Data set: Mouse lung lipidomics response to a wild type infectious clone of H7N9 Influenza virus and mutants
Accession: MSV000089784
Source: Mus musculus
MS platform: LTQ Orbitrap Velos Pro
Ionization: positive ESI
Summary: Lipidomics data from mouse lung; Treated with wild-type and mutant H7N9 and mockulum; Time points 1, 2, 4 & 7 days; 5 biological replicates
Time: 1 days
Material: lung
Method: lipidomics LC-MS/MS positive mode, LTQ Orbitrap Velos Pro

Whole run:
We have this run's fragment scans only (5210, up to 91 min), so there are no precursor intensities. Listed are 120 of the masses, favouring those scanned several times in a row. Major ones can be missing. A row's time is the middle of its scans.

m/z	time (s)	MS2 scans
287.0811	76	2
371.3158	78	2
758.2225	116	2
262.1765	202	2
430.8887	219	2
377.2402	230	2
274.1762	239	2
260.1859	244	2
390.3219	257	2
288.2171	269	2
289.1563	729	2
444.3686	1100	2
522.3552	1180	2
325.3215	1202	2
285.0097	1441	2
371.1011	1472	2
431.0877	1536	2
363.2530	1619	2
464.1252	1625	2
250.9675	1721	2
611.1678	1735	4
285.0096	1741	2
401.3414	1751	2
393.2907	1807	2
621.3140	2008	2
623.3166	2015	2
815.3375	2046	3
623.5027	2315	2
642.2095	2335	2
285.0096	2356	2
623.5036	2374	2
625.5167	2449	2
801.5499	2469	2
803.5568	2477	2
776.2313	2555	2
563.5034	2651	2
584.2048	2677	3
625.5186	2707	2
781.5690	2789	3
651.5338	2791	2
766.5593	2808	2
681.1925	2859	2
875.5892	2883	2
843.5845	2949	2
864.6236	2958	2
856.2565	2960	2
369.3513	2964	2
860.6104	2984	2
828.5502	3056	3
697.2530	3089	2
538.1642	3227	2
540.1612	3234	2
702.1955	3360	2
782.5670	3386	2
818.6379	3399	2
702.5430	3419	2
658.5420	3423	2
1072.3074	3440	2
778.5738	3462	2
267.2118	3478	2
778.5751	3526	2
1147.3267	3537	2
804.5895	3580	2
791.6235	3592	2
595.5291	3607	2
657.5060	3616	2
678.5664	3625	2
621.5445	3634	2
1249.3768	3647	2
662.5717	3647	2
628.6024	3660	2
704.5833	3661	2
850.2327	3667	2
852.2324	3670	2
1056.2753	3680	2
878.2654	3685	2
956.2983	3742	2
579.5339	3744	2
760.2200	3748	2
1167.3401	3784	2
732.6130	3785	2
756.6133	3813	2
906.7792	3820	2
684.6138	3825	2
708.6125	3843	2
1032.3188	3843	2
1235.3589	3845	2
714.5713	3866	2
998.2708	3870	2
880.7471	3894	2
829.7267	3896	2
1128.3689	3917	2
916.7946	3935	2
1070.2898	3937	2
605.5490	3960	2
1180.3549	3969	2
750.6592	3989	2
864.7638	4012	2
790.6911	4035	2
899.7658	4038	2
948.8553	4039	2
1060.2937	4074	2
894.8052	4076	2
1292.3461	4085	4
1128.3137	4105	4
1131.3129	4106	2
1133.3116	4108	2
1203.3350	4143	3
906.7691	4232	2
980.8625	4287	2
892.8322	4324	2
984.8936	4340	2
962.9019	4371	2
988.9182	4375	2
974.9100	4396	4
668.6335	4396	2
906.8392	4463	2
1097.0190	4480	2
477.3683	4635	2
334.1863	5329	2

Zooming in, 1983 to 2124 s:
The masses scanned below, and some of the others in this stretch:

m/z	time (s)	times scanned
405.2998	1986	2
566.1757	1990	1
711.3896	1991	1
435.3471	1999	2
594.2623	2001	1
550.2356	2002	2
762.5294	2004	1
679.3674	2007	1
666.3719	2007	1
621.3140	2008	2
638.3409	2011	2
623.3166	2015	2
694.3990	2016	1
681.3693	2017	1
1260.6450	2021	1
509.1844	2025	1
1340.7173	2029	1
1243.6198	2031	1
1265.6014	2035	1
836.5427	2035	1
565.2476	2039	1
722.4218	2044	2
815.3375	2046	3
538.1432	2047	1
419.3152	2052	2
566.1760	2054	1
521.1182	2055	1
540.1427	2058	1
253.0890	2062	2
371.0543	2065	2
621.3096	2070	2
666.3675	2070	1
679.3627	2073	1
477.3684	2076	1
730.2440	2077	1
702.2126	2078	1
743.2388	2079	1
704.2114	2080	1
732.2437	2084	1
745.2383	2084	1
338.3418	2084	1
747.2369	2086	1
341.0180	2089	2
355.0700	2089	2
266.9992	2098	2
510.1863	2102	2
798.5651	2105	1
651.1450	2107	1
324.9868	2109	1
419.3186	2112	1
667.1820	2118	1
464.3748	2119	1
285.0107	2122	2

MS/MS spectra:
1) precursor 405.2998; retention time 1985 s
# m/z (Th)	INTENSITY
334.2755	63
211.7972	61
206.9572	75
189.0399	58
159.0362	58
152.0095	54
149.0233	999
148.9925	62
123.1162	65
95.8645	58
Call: Tentative composition C25H41O4+. Class: Benzene and substituted derivatives.
Peak assignments:
  123.1162 C9H15+
  149.0233 C8H5O3+

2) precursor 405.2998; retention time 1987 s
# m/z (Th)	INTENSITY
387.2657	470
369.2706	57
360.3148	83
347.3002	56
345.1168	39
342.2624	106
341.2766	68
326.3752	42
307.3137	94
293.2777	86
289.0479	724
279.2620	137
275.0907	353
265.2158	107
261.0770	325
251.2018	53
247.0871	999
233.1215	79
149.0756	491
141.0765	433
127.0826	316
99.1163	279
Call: Low-mass fragments fit 141.0765 C5H9N4O+, 99.1163 C7H15+. No formula scored well. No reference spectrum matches.

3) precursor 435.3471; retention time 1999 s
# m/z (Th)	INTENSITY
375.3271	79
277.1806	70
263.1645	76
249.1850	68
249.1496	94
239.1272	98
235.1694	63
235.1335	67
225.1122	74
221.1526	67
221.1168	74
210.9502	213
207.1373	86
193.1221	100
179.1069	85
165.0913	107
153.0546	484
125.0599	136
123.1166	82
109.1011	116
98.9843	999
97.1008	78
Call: Low-mass fragments fit 125.0599 C7H9O2+, 123.1166 C9H15+, 109.1011 C8H13+, 97.1008 C7H13+. No formula scored well. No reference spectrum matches.

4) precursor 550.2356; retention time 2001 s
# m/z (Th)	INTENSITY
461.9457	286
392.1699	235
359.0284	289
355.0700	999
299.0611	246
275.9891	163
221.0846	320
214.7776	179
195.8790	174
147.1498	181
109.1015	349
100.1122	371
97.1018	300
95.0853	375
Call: Low-mass fragments fit 147.1498 C7H19N2O+, 109.1015 C8H13+, 100.1122 C6H14N+, 97.1018 C7H13+, 95.0853 C7H11+. No formula scored well. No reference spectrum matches.

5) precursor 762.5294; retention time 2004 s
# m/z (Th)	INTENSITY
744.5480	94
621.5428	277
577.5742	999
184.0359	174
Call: Tentative composition C40H77NO10P+. A better scan would help confirm this.
Peak assignments:
  184.0359 C8H8O5+•
  621.5428 C39H73O5+

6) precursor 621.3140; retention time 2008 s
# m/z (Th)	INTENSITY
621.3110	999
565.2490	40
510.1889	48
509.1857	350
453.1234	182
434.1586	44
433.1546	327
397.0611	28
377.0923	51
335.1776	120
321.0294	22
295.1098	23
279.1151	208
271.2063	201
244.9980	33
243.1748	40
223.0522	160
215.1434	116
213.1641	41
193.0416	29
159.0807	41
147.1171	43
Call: C33H51O7P2+; most likely C33H50O7P2 as [M+H]+. No structure assigned. Class: Benzene and substituted derivatives.
Peak assignments:
  147.1171 C11H15+
  159.0807 C11H11O+
  213.1641 C16H21+
  215.1434 C15H19O+
  223.0522 C11H12O3P+
  243.1748 C17H23O+
  244.9980 C5H11O7P2+
  271.2063 C19H27O+
  279.1151 C15H20O3P+
  295.1098 C15H20O4P+
  321.0294 C11H15O7P2+
  335.1776 C19H28O3P+
  377.0923 C15H23O7P2+
  397.0611 C17H19O7P2+
  433.1546 C19H31O7P2+
  453.1234 C21H27O7P2+
  509.1857 C25H35O7P2+
  565.2490 C29H43O7P2+ loss of C4H8
  621.3110 precursor

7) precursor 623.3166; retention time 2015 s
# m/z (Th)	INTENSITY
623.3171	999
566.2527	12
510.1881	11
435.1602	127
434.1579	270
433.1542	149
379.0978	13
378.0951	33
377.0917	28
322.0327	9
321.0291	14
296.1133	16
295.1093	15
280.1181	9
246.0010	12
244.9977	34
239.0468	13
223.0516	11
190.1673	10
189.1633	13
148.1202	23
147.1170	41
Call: Tentative composition C33H51O7P2+. The selected precursor is its M+2 isotope peak.

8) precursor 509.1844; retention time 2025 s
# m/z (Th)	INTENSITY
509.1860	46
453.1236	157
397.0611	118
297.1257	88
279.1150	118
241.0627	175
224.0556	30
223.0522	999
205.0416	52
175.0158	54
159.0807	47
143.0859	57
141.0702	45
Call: Likely metal adduct ion.

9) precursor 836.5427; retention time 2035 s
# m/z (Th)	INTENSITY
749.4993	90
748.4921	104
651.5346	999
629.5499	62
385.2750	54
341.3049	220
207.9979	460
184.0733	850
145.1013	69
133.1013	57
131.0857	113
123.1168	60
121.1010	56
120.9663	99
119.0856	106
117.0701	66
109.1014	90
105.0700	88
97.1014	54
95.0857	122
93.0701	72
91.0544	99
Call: phosphatidylserine; PS 40:6; C46H78NO10P; [M+H]+. Sum composition; the individual chains are not resolved.
Peak assignments:
  91.0544 C7H7+
  93.0701 C7H9+
  95.0857 C7H11+
  97.1014 C7H13+
  105.0700 C8H9+
  109.1014 C8H13+
  117.0701 C9H9+
  119.0856 C9H11+
  121.1010 C9H13+
  123.1168 C9H15+
  131.0857 C10H11+
  133.1013 C10H13+
  145.1013 C11H13+
  341.3049 C21H41O3+
  385.2750 C25H37O3+
  629.5499 C41H73O4+
  748.4921 C42H71NO8P+ loss of C4H8O2

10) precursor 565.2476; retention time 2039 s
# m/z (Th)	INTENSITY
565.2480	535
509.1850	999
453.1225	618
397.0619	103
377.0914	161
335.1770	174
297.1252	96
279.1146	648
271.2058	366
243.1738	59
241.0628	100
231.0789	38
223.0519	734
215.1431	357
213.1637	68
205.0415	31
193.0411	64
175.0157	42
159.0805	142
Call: Tentative composition C29H43O7P2+.
Peak assignments:
  159.0805 C11H11O+
  175.0157 C6H8O4P+
  213.1637 C16H21+
  215.1431 C15H19O+
  223.0519 C11H12O3P+
  241.0628 C11H14O4P+
  243.1738 C17H23O+
  271.2058 C19H27O+
  279.1146 C15H20O3P+
  297.1252 C15H22O4P+
  335.1770 C19H28O3P+
  377.0914 C15H23O7P2+
  397.0619 C17H19O7P2+
  453.1225 C21H27O7P2+
  509.1850 C25H35O7P2+ loss of C4H8
  565.2480 precursor

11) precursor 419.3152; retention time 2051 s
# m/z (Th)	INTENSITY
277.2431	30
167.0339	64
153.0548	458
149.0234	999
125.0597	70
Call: C26H43O4+; most likely C26H42O4 as [M+H]+. No structure assigned.
Peak assignments:
  125.0597 C7H9O2+
  149.0234 C8H5O3+
  153.0548 C8H9O3+
  167.0339 C8H7O4+
Chance of each structure for C26H42O4 [M+H]+:
  45% (4-formyl-2-methoxyphenyl) octadecanoate, CCCCCCCCCCCCCCCCCC(=O)Oc1ccc(C=O)cc1OC
  4% Diisononyl phthalate, CC(C)CCCCCCOC(=O)c1ccccc1C(=O)OCCCCCCC(C)C
  51% not listed

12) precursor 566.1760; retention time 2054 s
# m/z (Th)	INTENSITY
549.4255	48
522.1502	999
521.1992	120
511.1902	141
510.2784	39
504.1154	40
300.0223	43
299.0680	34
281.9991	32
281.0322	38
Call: No formula scored well. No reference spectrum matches.

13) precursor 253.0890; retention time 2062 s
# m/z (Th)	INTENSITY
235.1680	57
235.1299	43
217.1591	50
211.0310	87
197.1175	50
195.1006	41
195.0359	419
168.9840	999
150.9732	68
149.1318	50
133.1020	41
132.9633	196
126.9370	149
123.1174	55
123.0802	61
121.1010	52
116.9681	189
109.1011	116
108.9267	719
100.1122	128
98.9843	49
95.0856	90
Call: Low-mass fragments fit 123.1174 C9H15+, 121.1010 C9H13+, 109.1011 C8H13+, 95.0856 C7H11+. No formula scored well. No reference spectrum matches.

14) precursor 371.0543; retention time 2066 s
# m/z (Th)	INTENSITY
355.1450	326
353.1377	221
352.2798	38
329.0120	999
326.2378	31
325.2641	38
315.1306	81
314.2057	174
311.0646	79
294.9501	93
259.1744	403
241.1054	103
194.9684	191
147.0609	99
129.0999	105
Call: Likely metal adduct ion. A better scan would help confirm this.

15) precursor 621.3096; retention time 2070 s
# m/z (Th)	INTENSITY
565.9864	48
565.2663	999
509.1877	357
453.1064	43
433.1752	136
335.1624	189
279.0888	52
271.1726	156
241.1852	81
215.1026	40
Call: Ion formula C33H51O7P2+; adduct and structure open. A better scan would help confirm this.

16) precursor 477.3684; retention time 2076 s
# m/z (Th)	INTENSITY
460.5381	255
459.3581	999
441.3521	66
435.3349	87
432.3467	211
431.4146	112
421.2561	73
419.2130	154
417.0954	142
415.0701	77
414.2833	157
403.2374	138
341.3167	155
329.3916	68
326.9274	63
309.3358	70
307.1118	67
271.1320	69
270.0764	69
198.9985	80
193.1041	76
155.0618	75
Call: Ion formula C28H49N2O4+; adduct and structure open.
Peak assignments:
  341.3167 C20H41N2O2+
  432.3467 C27H46NO3+ loss of CH3NO
  459.3581 C28H47N2O3+ loss of H2O

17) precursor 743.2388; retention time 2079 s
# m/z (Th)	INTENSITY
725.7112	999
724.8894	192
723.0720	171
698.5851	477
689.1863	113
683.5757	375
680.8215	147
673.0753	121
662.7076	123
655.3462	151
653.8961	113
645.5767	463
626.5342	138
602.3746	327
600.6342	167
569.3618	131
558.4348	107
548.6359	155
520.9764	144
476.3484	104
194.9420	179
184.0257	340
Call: Tentative composition C33H43O19+. Much of the strong signal is not assigned to this ion.

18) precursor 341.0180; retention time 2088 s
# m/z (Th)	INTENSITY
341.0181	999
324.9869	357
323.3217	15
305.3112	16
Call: Candidate ion formulas, none certain: C14H14ClN2O2S2+ 0.27. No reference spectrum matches.

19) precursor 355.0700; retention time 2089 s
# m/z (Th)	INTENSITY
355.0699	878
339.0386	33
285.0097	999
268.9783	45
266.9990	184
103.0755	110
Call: Likely siloxane background ion.

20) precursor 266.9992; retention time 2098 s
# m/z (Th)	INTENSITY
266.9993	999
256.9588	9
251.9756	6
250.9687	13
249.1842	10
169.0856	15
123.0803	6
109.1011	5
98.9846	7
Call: Likely inorganic or metal-containing ion.

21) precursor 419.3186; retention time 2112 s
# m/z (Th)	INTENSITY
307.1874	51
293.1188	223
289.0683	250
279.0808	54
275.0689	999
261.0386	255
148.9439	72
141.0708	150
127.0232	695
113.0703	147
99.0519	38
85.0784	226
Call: Low-mass fragments fit 141.0708 C11H9+, 113.0703 C5H9N2O+. No formula scored well. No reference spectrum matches.

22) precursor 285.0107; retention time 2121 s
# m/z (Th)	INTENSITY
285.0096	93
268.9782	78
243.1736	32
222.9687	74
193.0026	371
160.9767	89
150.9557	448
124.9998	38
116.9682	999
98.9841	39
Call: Likely inorganic or metal-containing ion.

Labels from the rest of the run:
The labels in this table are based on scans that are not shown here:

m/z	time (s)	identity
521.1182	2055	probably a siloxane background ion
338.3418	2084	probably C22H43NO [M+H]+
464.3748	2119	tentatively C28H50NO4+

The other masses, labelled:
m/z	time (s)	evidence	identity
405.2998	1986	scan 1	tentatively C25H41O4+
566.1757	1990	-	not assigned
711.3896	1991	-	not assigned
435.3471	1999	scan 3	not assigned
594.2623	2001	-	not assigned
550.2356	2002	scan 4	not assigned
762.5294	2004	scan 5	tentatively C40H77NO10P+
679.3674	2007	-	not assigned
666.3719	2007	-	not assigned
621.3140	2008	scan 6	probably C33H50O7P2 [M+H]+
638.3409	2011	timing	probably [M+NH4]+ of the molecule that gives 621.3140 (C33H50O7P2)
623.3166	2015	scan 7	perhaps an isotope peak of C33H51O7P2+
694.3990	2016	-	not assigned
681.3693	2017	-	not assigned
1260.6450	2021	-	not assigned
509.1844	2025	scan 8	probably a metal adduct ion
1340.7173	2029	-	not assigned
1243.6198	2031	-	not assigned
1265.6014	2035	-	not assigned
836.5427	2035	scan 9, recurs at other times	PS 40:6, C46H78NO10P [M+H]+ (perhaps background, or a peak's tail)
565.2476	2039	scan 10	tentatively C29H43O7P2+
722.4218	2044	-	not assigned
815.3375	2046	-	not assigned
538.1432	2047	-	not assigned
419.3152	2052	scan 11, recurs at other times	probably C26H42O4 [M+H]+ (perhaps background, or a peak's tail)
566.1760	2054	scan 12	not assigned
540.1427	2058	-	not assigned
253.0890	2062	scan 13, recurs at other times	not assigned (perhaps background, or a peak's tail)
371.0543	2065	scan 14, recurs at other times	probably a metal adduct ion (perhaps background, or a peak's tail)
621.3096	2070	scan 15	probably C33H51O7P2+
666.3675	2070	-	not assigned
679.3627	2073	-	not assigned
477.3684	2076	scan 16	C28H49N2O4+
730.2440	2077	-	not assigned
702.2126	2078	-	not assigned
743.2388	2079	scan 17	tentatively C33H43O19+ (the spectrum may be mixed)
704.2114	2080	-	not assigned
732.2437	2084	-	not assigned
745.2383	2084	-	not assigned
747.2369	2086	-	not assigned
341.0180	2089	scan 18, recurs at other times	not assigned (perhaps background, or a peak's tail)
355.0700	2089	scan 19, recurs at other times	probably a siloxane background ion (perhaps background, or a peak's tail)
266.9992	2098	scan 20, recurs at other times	probably an inorganic or metal-containing ion (perhaps background, or a peak's tail)
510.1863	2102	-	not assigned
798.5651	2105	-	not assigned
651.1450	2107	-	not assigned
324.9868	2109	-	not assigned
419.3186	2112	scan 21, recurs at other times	not assigned (perhaps background, or a peak's tail)
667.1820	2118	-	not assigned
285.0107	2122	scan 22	probably an inorganic or metal-containing ion

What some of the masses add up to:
- At 2008 s, 2 masses probably come from one molecule, C33H50O7P2: 621.3140 [M+H]+ and 638.3409 [M+NH4]+.